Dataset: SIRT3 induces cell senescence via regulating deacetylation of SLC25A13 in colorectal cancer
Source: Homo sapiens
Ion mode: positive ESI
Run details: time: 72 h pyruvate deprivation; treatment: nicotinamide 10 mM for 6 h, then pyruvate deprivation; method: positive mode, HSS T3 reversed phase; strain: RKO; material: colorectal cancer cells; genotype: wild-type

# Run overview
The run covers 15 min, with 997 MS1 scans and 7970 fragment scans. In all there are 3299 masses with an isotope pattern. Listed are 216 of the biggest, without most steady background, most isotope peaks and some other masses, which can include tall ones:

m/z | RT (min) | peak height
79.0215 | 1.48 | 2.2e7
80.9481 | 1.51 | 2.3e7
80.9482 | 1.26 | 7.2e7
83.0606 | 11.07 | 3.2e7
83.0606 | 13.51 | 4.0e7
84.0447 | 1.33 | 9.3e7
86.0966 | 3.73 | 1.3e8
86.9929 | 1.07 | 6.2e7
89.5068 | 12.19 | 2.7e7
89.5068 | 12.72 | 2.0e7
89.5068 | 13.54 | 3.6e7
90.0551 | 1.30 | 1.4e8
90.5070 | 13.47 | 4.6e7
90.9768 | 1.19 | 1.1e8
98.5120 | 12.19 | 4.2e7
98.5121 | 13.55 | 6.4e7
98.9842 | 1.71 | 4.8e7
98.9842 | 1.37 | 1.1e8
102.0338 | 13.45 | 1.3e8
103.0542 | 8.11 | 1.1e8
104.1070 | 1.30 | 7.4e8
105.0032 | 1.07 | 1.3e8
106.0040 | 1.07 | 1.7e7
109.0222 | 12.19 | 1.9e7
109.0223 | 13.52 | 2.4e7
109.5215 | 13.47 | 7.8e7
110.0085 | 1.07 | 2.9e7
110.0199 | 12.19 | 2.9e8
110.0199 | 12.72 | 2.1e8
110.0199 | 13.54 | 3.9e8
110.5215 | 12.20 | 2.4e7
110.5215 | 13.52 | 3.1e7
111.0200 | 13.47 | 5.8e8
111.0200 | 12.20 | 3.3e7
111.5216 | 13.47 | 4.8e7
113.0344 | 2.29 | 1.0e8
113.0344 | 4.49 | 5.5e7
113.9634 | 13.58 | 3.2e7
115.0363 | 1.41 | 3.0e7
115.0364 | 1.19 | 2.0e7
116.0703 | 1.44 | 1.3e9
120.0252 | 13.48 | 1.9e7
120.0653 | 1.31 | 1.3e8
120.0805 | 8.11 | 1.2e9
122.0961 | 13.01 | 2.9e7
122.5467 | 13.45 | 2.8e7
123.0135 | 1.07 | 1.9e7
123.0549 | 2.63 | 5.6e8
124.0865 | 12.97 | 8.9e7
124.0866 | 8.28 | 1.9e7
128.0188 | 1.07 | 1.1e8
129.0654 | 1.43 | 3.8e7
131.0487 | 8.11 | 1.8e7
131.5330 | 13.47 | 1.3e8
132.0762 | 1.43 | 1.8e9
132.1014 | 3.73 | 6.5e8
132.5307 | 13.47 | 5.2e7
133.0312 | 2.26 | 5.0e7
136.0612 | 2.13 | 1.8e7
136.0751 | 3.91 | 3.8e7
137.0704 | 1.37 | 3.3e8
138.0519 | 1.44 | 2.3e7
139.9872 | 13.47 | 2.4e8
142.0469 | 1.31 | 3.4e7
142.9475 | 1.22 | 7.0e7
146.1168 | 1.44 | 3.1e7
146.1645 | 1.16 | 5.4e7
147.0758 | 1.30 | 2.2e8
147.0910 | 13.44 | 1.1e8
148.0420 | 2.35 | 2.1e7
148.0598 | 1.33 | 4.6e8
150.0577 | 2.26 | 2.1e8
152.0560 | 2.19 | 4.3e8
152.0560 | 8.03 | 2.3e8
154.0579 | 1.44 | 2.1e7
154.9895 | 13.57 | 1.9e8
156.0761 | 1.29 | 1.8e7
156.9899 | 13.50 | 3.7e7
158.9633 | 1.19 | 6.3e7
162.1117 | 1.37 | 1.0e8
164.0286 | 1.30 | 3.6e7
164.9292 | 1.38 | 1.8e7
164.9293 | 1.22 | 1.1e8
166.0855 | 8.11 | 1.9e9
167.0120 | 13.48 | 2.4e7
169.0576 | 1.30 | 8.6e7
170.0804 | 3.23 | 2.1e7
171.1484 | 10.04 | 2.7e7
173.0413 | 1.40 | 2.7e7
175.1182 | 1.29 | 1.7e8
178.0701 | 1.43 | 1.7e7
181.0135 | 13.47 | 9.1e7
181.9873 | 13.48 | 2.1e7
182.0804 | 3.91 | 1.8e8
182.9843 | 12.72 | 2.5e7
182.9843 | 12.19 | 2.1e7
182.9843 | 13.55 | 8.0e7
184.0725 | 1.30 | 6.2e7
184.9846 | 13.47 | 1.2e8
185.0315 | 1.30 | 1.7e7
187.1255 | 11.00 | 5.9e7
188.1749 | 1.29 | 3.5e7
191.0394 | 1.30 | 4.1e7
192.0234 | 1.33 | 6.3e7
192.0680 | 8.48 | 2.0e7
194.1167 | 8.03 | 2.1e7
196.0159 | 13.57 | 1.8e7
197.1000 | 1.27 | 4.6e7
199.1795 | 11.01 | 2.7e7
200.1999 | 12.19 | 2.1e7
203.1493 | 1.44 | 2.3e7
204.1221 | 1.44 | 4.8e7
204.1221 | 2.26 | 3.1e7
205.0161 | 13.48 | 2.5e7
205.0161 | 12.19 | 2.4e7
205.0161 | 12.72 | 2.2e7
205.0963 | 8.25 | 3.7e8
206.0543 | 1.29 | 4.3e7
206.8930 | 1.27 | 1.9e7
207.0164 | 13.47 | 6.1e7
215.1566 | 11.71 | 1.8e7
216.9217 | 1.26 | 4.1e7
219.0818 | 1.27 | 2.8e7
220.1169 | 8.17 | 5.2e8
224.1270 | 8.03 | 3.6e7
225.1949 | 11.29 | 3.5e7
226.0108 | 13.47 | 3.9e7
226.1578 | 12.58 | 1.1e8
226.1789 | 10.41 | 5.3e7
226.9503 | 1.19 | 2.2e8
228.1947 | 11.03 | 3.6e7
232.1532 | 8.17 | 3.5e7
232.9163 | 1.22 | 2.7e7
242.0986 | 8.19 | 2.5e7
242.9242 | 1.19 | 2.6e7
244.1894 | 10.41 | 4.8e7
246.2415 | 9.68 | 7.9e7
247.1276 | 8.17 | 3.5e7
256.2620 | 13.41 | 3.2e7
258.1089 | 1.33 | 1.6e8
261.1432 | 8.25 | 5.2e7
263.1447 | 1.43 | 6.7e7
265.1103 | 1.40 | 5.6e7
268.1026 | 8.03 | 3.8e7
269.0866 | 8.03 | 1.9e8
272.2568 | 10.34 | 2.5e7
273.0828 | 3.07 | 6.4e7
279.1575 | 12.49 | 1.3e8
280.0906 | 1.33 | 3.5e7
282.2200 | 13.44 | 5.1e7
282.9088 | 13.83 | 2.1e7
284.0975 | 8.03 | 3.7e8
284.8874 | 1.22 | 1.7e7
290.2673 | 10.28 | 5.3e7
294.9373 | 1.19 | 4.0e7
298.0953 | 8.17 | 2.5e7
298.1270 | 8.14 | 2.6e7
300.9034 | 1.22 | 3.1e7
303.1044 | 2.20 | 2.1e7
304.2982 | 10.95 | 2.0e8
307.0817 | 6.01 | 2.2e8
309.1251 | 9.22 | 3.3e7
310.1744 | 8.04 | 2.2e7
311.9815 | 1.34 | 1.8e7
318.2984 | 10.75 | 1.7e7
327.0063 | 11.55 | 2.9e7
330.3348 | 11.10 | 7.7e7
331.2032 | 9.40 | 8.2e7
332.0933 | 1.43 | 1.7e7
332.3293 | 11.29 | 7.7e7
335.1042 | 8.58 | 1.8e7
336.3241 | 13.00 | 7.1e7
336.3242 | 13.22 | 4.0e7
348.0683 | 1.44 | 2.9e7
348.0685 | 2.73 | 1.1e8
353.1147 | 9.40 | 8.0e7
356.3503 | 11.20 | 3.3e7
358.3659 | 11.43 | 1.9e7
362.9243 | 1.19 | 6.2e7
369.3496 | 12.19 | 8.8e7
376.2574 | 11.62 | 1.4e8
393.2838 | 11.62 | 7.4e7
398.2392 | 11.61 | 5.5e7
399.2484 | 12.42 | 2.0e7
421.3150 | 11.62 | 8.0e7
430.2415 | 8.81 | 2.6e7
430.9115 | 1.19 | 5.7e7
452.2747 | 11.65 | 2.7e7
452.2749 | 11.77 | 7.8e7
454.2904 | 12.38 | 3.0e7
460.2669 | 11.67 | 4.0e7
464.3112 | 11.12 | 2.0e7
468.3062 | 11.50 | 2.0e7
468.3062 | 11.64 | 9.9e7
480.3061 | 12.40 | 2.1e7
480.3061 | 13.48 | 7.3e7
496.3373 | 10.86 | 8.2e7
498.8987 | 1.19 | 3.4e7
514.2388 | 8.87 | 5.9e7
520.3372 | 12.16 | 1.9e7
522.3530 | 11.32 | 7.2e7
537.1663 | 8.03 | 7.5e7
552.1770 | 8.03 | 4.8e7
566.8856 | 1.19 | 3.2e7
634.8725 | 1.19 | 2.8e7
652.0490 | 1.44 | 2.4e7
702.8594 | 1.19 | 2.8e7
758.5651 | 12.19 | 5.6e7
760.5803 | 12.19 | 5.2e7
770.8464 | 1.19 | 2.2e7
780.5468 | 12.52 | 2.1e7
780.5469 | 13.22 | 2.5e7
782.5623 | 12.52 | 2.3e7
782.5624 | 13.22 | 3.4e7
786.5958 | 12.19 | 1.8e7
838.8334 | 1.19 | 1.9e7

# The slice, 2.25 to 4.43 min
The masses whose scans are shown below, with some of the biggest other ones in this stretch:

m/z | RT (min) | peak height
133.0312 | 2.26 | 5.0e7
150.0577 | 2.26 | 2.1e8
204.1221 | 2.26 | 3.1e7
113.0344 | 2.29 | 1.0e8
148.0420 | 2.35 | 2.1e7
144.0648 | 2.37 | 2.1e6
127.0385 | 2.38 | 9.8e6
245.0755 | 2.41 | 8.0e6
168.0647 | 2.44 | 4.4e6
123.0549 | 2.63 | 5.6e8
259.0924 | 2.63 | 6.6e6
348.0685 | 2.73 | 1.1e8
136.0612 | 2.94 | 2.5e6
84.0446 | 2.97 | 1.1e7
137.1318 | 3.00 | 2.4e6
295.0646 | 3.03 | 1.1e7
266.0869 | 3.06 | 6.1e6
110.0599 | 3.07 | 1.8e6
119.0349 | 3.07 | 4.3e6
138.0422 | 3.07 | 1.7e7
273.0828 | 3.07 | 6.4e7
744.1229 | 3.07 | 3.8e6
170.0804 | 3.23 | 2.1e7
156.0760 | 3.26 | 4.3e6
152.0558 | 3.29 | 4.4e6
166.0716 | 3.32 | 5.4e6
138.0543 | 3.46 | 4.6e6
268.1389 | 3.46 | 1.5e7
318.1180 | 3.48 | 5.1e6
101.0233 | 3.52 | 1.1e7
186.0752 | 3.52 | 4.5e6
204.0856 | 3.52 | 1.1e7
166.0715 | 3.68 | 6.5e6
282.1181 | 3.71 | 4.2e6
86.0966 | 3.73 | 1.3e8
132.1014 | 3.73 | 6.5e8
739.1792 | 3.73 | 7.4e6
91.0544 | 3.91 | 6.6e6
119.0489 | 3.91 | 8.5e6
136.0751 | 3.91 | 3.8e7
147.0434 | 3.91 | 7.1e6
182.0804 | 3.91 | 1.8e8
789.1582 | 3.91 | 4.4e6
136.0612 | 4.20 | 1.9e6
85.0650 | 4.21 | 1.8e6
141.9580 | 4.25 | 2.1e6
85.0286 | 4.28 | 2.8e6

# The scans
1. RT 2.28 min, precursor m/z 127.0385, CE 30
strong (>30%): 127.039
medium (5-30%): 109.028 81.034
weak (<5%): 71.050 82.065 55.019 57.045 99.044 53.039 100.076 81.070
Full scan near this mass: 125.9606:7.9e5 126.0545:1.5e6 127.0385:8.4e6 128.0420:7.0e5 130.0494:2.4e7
The ion is C6H7O3+. Confidence 1.00.
Peaks: 127.039: C6H7O3+ precursor; 109.028: C6H5O2+ (loss of H2O); 99.044: C5H7O2+ (loss of CO); 81.034: C5H5O+ (loss of CH2O2); 71.050: C4H7O+ (loss of C2O2); 55.019: C3H3O+ (loss of C3H4O2); 53.039: C4H5+ (loss of C2H2O3)

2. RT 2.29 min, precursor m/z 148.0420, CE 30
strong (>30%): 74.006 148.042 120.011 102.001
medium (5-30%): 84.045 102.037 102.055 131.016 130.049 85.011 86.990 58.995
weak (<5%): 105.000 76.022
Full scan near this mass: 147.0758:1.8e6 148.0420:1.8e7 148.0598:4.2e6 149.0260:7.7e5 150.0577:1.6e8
The ion is C5H10NO2S+. Confidence 0.94. Likely class: Carboxylic acids and derivatives.
Peaks: 148.042: C5H10NO2S+ precursor; 131.016: C5H7O2S+ (loss of NH3); 120.011: C3H6NO2S+ (loss of C2H4); 105.000: C3H5O2S+ (loss of C2H5N); 102.055: C4H8NO2+ (loss of CH2S); 102.037: C4H8NS+ (loss of CH2O2); 102.001: C3H4NOS+ (loss of C2H6O); 86.990: C3H3OS+ (loss of C2H7NO); 85.011: C4H5S+ (loss of CH5NO2); 84.045: C4H6NO+ (loss of CH4OS); 76.022: C2H6NS+ (loss of C3H4O2); 74.006: C2H4NS+ (loss of C3H6O2); 58.995: C2H3S+ (loss of C3H7NO2)

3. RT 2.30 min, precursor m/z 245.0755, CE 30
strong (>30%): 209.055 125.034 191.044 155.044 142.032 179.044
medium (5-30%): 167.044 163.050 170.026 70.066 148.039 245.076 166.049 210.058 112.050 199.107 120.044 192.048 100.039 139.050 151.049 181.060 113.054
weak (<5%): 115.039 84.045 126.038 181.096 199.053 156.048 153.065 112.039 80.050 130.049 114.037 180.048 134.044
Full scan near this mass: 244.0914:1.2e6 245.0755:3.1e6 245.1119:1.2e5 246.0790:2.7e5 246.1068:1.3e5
C9H12N2O6, seen as [M+H]+. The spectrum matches Pseudouridine, O=c1[nH]cc(C2OC(CO)C(O)C2O)c(=O)[nH]1 (MSI level 2). Compound class: Nucleoside and nucleotide analogues.
Peaks: 245.076: C9H13N2O6+ precursor; 209.055: C9H9N2O4+ (loss of 2 H2O); 191.044: C9H7N2O3+ (loss of 3 H2O); 181.060: C8H9N2O3+ (loss of CH2O2 + H2O); 179.044: C8H7N2O3+; 167.044: C7H7N2O3+ (loss of C2H6O3); 166.049: C8H8NO3+ (loss of CH5NO3); 163.050: C8H7N2O2+; 155.044: C6H7N2O3+ (loss of C3H6O3); 153.065: C7H9N2O2+ (loss of C2H4O4); 151.049: C7H7N2O2+ (loss of C2H6O4); 148.039: C8H6NO2+; 139.050: C6H7N2O2+; 125.034: C5H5N2O2+; 120.044: C7H6NO+; 112.039: C5H6NO2+; 100.039: C4H6NO2+; 84.045: C4H6NO+; 80.050: C5H6N+

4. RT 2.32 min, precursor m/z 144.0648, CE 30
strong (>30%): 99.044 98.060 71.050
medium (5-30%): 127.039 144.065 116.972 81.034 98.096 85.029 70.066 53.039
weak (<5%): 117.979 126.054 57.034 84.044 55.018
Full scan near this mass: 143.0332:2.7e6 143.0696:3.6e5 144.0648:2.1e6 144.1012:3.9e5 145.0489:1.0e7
The ion is C6H10NO3+. Confidence 1.00.
Peaks: 144.065: C6H10NO3+ precursor; 127.039: C6H7O3+ (loss of NH3); 99.044: C5H7O2+ (loss of CH3NO); 85.029: C4H5O2+ (loss of C2H5NO); 81.034: C5H5O+ (loss of CH5NO2); 71.050: C4H7O+ (loss of C2H3NO2); 57.034: C3H5O+ (loss of C3H5NO2); 53.039: C4H5+ (loss of C2H5NO3)

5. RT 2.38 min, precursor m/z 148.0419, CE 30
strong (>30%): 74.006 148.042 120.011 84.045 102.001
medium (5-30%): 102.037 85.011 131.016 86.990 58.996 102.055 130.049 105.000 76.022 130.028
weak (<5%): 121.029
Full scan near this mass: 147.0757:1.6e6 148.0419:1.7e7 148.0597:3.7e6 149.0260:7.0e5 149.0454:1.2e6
The ion is C5H10NO2S+. Confidence 0.94. Likely class: Carboxylic acids and derivatives.
Peaks: 148.042: C5H10NO2S+ precursor; 131.016: C5H7O2S+ (loss of NH3); 120.011: C3H6NO2S+ (loss of C2H4); 105.000: C3H5O2S+ (loss of C2H5N); 102.055: C4H8NO2+ (loss of CH2S); 102.037: C4H8NS+ (loss of CH2O2); 102.001: C3H4NOS+ (loss of C2H6O); 86.990: C3H3OS+ (loss of C2H7NO); 85.011: C4H5S+ (loss of CH5NO2); 84.045: C4H6NO+ (loss of CH4OS); 76.022: C2H6NS+ (loss of C3H4O2); 74.006: C2H4NS+ (loss of C3H6O2); 58.996: C2H3S+ (loss of C3H7NO2)

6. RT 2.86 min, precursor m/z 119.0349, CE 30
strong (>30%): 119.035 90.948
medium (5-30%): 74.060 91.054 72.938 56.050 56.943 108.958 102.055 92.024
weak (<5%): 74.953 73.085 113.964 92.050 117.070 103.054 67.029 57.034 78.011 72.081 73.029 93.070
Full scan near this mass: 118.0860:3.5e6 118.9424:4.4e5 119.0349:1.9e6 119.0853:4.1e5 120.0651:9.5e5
Tentative composition C5H3N4+. This spectrum alone may not be enough to confirm it. Much of the strong signal is not assigned to this ion.

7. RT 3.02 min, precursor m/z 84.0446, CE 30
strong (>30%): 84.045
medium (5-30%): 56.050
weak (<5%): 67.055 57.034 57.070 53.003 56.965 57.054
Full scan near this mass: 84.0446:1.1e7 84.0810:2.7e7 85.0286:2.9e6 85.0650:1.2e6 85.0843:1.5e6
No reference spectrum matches. No confident formula. Neutral losses: CO to 56.050. The spectrum may be mixed.

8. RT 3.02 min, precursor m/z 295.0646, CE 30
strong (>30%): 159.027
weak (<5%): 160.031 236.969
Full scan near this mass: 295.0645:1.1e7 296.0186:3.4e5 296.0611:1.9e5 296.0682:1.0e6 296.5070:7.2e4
Tentative composition C10H8N8NaO2+. A better scan would help confirm this. Confidence 0.74.
Peaks: 159.027: C5H4N4NaO+

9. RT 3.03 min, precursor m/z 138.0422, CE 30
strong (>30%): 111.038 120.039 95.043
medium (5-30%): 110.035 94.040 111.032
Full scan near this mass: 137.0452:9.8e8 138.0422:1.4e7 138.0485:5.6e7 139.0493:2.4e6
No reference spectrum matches. No confident formula. By mass alone: 110.035 C4H4N3O+, 94.040 C4H4N3+. The spectrum may be mixed.

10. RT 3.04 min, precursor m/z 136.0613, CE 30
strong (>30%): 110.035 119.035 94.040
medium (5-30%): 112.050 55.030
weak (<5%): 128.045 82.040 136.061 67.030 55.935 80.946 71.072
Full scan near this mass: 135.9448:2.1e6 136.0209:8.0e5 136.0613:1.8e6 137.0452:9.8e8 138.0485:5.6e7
The ion is C5H6N5+. Possibly formed in the source. Confidence 1.00. The spectrum may be mixed.
Peaks: 136.061: C5H6N5+ precursor; 119.035: C5H3N4+ (loss of NH3); 94.040: C4H4N3+ (loss of CH2N2); 55.030: C2H3N2+ (loss of C3H3N3)

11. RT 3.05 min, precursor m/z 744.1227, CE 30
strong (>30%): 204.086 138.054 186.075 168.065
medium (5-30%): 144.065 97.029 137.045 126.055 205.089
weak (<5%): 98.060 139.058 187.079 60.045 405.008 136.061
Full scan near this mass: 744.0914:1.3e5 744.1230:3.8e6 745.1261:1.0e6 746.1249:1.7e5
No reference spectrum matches. No confident formula. By mass alone: 144.065 C6H10NO3+, 138.054 C7H8NO2+, 126.055 C6H8NO2+, 97.029 C5H5O2+.

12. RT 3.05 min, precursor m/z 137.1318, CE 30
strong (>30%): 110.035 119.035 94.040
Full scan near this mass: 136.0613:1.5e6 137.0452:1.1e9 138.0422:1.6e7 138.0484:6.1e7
Tentative composition C10H17+. Possibly formed in the source. The spectrum may be mixed.

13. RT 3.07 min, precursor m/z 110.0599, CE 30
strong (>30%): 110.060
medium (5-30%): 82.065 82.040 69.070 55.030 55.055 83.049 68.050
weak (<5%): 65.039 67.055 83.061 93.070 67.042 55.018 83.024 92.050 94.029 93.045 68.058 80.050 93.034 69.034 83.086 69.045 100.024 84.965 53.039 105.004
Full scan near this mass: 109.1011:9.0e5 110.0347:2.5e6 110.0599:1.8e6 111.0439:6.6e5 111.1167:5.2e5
Ion C6H8NO+, likely [M+H]+ of C6H7NO; structure open. Confidence 0.71. The spectrum may be mixed.
Peaks: 110.060: C6H8NO+ precursor; 94.029: C5H4NO+ (loss of CH4); 93.034: C6H5O+ (loss of NH3); 92.050: C6H6N+ (loss of H2O); 83.049: C5H7O+ (loss of HCN); 82.065: C5H8N+ (loss of CO); 80.050: C5H6N+ (loss of CH2O); 69.034: C4H5O+ (loss of C2H3N); 68.050: C4H6N+ (loss of C2H2O); 67.055: C5H7+ (loss of HNCO); 65.039: C5H5+ (loss of CH3NO); 55.055: C4H7+ (loss of C2HNO); 55.018: C3H3O+ (loss of C3H5N)

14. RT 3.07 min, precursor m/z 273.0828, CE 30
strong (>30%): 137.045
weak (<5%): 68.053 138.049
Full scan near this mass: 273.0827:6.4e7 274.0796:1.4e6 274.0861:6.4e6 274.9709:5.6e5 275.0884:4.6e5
Tentative composition C10H9N8O2+. A better scan would help confirm this. Confidence 0.80.
Peaks: 137.045: C5H5N4O+

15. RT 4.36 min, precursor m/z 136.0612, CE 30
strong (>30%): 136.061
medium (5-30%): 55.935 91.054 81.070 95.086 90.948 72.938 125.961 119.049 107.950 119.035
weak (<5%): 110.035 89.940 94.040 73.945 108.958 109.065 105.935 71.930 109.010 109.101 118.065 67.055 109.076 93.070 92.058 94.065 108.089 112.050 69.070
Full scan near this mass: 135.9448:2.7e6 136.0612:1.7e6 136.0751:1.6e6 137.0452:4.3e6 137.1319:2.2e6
Tentative composition C5H6N5+. Possibly formed in the source. The spectrum may be mixed.

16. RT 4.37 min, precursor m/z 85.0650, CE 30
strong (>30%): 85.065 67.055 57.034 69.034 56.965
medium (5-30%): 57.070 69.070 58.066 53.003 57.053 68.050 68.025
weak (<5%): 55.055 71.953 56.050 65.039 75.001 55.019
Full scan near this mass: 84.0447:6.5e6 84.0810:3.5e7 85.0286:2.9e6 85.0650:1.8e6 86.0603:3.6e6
Tentative composition C5H9O+. Confidence 0.87. The spectrum may be mixed.
Structure candidates for C5H8O [M+H]+, most likely first: 0.25 Ethyl vinyl ketone, C=CC(=O)CC; 0.09 2,3-dimethylcyclopropan-1-one, CC1C(=O)C1C; 0.06 4-Penten-2-one, C=CCC(C)=O; 0.06 [(1S,3R)-2-bicyclo[1.1.0]butanyl]methanol, OCC1C2CC12; 0.04 5-methyl-2,3-dihydrofuran, CC1=CCCO1; 0.50 not listed
Peaks: 85.065: C5H9O+ precursor; 69.034: C4H5O+ (loss of CH4); 67.055: C5H7+ (loss of H2O); 57.070: C4H9+ (loss of CO); 57.034: C3H5O+ (loss of C2H4); 55.055: C4H7+ (loss of CH2O)

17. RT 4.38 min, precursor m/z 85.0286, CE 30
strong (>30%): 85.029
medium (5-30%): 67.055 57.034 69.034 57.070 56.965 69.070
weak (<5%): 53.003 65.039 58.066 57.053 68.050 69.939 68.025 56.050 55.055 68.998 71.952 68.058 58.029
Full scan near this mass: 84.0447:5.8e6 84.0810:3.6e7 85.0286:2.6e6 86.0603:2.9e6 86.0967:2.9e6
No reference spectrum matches. No confident formula. Neutral losses: CO to 57.034. By mass alone: 69.034 C4H5O+. The spectrum may be mixed.

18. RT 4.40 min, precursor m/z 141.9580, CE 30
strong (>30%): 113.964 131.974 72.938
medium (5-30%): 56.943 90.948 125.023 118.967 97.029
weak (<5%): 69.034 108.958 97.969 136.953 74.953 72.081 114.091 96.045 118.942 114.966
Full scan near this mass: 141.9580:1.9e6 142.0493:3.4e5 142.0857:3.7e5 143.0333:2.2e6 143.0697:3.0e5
Reads as inorganic or metal-containing ion. Confidence 0.80.

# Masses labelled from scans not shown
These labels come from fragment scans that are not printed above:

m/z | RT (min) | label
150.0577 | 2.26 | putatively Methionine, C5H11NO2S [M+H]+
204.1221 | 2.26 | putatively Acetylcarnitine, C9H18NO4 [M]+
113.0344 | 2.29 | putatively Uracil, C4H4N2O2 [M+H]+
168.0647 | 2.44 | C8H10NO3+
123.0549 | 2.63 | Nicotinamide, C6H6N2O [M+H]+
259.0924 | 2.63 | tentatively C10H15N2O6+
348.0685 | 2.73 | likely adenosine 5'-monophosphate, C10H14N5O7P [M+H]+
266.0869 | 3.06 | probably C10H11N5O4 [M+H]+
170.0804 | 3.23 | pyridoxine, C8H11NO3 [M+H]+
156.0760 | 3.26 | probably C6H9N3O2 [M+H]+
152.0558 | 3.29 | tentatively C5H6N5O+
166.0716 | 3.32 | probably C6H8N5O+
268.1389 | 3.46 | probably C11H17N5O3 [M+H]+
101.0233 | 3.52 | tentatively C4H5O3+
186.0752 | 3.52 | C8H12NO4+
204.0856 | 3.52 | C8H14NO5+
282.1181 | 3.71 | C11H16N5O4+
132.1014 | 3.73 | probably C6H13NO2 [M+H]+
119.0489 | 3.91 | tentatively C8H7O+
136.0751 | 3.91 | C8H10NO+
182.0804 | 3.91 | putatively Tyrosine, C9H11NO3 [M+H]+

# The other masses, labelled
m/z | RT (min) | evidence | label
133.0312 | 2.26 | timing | probably [M+H-NH3]+ of the molecule that gives 150.0577 (putatively Methionine)
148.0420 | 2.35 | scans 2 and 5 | C5H10NO2S+
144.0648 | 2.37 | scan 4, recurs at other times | C6H10NO3+ (perhaps background, or a peak's tail)
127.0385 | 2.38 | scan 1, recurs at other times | C6H7O3+ (perhaps background, or a peak's tail)
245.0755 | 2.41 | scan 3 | putatively Pseudouridine, C9H12N2O6 [M+H]+
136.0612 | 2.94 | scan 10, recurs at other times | C5H6N5+ (the spectrum may be mixed) (perhaps background, or a peak's tail)
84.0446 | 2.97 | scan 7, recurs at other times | unknown (perhaps background, or a peak's tail)
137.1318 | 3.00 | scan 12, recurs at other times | tentatively C10H17+ (the spectrum may be mixed) (perhaps background, or a peak's tail)
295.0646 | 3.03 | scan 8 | tentatively C10H8N8NaO2+
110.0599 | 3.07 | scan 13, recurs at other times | probably C6H7NO [M+H]+ (the spectrum may be mixed) (perhaps background, or a peak's tail)
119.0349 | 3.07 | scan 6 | tentatively C5H3N4+ (the spectrum may be mixed)
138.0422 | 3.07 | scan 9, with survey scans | probably an isotope peak of 137.0452
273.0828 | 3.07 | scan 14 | tentatively C10H9N8O2+
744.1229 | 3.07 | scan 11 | unknown
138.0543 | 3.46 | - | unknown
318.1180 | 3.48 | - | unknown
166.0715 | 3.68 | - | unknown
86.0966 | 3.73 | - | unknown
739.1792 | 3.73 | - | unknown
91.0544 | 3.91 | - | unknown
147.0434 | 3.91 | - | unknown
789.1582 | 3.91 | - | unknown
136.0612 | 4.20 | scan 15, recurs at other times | tentatively C5H6N5+ (the spectrum may be mixed) (perhaps background, or a peak's tail)
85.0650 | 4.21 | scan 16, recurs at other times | tentatively C5H9O+ (the spectrum may be mixed) (perhaps background, or a peak's tail)
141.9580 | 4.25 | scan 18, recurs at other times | probably an inorganic or metal-containing ion (perhaps background, or a peak's tail)
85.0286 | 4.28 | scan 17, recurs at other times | unknown (perhaps background, or a peak's tail)

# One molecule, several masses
- At 2.26 min, 2 masses probably come from one molecule, putatively Methionine (C5H11NO2S): 150.0577 [M+H]+ and 133.0312 [M+H-NH3]+.